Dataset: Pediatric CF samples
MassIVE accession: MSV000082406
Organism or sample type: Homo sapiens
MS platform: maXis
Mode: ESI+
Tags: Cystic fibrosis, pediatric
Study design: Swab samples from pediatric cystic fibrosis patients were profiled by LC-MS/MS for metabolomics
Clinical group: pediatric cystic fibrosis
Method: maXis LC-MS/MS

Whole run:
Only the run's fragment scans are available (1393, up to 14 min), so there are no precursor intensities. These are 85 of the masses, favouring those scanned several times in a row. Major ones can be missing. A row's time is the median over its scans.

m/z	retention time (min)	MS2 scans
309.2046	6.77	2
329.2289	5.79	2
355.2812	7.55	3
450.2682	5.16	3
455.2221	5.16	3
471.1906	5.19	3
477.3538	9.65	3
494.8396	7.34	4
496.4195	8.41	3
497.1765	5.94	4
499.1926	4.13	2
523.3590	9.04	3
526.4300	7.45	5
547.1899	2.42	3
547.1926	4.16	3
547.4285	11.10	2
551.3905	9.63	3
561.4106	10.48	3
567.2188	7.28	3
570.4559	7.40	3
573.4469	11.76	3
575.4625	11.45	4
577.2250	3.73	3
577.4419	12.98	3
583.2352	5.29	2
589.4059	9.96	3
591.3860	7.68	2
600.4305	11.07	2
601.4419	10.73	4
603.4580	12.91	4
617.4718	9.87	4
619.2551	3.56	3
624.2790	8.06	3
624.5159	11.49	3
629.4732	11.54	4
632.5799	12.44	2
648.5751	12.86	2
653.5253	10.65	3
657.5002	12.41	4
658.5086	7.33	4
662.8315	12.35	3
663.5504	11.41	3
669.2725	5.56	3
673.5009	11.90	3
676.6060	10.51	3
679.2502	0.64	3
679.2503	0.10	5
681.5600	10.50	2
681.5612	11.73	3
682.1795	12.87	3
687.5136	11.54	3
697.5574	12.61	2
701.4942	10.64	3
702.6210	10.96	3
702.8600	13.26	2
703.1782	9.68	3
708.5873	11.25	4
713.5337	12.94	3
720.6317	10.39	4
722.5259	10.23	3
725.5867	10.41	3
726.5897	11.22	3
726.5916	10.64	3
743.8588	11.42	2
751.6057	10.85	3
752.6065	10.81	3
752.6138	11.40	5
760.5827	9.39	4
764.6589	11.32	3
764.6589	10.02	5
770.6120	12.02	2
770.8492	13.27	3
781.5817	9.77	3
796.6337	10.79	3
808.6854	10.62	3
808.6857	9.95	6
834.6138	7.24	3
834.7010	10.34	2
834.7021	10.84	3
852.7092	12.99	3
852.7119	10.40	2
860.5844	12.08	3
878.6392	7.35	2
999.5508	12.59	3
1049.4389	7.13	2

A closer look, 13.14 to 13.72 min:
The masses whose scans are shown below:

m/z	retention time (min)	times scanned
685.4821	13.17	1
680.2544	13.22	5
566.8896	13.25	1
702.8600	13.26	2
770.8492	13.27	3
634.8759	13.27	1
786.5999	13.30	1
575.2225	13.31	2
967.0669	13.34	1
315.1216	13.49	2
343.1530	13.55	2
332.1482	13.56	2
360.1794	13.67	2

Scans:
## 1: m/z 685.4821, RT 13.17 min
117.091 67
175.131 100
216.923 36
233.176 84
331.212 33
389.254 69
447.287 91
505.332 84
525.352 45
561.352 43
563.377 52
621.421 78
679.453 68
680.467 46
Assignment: Low-mass fragments fit 117.091 C6H13O2+.

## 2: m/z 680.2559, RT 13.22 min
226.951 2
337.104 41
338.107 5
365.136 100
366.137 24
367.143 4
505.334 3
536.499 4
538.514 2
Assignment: Formula candidates: C36H39N3NaO9+ 0.11.

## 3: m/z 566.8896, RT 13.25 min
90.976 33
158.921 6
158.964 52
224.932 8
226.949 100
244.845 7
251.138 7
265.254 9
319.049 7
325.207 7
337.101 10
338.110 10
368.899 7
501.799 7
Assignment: Reads as salt cluster ion. This scan alone may not settle the call. Estimated probability 0.64.

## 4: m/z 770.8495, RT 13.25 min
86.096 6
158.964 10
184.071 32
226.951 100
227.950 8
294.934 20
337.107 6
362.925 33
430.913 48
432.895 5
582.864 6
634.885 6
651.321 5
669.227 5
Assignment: Reads as salt cluster ion. This scan alone may not settle the call. Estimated probability 0.88.

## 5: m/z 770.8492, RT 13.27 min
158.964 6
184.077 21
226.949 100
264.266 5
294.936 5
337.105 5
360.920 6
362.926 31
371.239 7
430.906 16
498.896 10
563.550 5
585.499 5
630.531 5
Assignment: Reads as salt cluster ion. This scan alone may not settle the call. Estimated probability 0.88.

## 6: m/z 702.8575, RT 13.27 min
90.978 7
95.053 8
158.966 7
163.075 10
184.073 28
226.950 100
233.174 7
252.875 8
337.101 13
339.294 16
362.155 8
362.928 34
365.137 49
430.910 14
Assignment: Reads as salt cluster ion (C7H14O21P2Na9+). This scan alone may not settle the call. Estimated probability 0.80.

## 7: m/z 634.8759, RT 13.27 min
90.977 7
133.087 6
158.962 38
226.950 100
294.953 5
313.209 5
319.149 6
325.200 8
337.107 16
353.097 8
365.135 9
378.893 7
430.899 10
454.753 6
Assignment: Reads as salt cluster ion. This scan alone may not settle the call. Estimated probability 0.78.

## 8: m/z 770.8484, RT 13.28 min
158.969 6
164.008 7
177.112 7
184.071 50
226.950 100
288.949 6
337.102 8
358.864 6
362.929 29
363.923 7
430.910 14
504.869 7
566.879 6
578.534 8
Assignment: Reads as salt cluster ion. This scan alone may not settle the call. Estimated probability 0.88.

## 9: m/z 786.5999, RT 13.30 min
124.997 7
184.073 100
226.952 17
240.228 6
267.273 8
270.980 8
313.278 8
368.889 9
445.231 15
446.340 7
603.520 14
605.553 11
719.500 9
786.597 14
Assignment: Lipid: PC 36:2 (C44H84NO8P, [M+H]+). Only the total of carbons and double bonds is known.
Assigned peaks:
184.073 = C5H15NO4P+
446.340 = C24H49NO4P+
605.553 = C42H71NO+•
786.597 = C44H85NO8P+ (precursor)

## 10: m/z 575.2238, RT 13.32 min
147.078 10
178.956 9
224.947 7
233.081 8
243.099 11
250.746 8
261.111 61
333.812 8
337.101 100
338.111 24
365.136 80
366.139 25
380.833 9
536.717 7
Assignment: C31H36NaO9+; most likely C31H36O9 as [M+Na]+. No structure assigned. This scan alone may not settle the call. Estimated probability 0.74.
Assigned peaks:
147.078 = C8H12NaO+
233.081 = C13H13O4+
243.099 = C13H16NaO3+
261.111 = C15H17O4+
338.111 = C18H19NaO5+•

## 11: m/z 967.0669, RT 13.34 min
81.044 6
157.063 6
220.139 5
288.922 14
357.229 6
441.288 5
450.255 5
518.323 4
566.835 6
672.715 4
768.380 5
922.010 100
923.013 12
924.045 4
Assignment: Neutral losses: C2H7N to 922.010. Low-mass fragments fit 81.044 C4H5N2+.

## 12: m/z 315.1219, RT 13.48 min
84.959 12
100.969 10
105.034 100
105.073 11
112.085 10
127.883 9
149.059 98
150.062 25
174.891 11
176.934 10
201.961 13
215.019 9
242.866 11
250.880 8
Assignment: The ion is C18H19O5+.

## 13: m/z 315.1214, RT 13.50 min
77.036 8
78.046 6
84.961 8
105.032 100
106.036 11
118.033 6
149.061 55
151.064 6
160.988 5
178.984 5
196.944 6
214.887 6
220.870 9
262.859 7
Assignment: Tentatively Diethylene glycol dibenzoate, O=C(OCCOCCOC(=O)c1ccccc1)c1ccccc1 or a related isomer (C18H18O5, [M+H]+). Estimated probability 0.58.
Structure candidates for C18H18O5 [M+H]+, most likely first:
0.43 Diethylene glycol dibenzoate, O=C(OCCOCCOC(=O)c1ccccc1)c1ccccc1
0.04 2-[2-(2-benzoyloxyethoxy)ethyl]benzoic acid, O=C(OCCOCCc1ccccc1C(=O)O)c1ccccc1
0.53 other
Assigned peaks:
105.032 = C7H5O+

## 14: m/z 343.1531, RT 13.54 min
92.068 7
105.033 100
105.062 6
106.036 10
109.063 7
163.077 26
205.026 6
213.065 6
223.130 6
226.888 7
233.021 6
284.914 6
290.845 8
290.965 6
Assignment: Tentatively Di(propylene glycol) dibenzoate, CC(COCC(C)OC(=O)c1ccccc1)OC(=O)c1ccccc1 or a related isomer (C20H22O5, [M+H]+). Estimated probability 0.58.
Structure candidates for C20H22O5 [M+H]+, most likely first:
0.43 Di(propylene glycol) dibenzoate, CC(COCC(C)OC(=O)c1ccccc1)OC(=O)c1ccccc1
0.06 2-(2-benzoyloxypropoxy)propyl benzoate, CC(COC(=O)c1ccccc1)OCC(C)OC(=O)c1ccccc1
0.51 other
Assigned peaks:
105.033 = C7H5O+

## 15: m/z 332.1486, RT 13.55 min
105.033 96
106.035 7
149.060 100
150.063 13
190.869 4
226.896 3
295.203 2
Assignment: [M+NH4]+ of C18H18O5: Diethylene glycol dibenzoate, O=C(OCCOCCOC(=O)c1ccccc1)c1ccccc1. Estimated probability 0.91. Class: Benzene and substituted derivatives. This scan alone may not settle the call.
Structure candidates for C18H18O5 [M+NH4]+, most likely first:
0.91 Diethylene glycol dibenzoate, O=C(OCCOCCOC(=O)c1ccccc1)c1ccccc1
0.09 other
Assigned peaks:
105.033 = C7H5O+ benzoyl
149.060 = C9H9O2+ (piece *CCOC(=O)c1ccccc1)

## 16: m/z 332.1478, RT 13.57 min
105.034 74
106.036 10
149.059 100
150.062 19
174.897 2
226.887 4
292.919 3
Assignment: [M+NH4]+ of C18H18O5: Diethylene glycol dibenzoate, O=C(OCCOCCOC(=O)c1ccccc1)c1ccccc1. Estimated probability 0.91. Class: Benzene and substituted derivatives. This scan alone may not settle the call.
Structure candidates for C18H18O5 [M+NH4]+, most likely first:
0.91 Diethylene glycol dibenzoate, O=C(OCCOCCOC(=O)c1ccccc1)c1ccccc1
0.09 other
Assigned peaks:
105.034 = C7H5O+ benzoyl
149.059 = C9H9O2+ (piece *CCOC(=O)c1ccccc1)

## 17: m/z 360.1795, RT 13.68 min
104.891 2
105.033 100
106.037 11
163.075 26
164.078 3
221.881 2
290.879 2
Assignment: Best ion formula, uncertain: C20H26NO5+. This scan alone may not settle the call. Estimated probability 0.89.
Assigned peaks:
105.033 = C7H5O+
163.075 = C10H11O2+

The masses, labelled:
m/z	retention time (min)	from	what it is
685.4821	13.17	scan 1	unknown
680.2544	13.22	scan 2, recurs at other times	unknown (perhaps background, or a peak's tail)
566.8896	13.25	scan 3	probably a salt cluster ion
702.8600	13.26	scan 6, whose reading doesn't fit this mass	unknown
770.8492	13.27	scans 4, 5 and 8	probably a salt cluster ion
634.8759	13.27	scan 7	probably a salt cluster ion
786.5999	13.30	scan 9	PC 36:2, C44H84NO8P [M+H]+
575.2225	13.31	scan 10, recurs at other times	probably C31H36O9 [M+Na]+ (perhaps background, or a peak's tail)
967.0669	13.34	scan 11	unknown
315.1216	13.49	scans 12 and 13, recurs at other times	tentatively Diethylene glycol dibenzoate or an isomer, C18H18O5 [M+H]+, usually a lab contaminant (perhaps background, or a peak's tail)
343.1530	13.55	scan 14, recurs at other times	tentatively Di(propylene glycol) dibenzoate or an isomer, C20H22O5 [M+H]+, usually a lab contaminant (perhaps background, or a peak's tail)
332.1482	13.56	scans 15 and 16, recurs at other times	likely Diethylene glycol dibenzoate, C18H18O5 [M+NH4]+, usually a lab contaminant (perhaps background, or a peak's tail)
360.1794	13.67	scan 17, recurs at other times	tentatively C20H26NO5+ (perhaps background, or a peak's tail)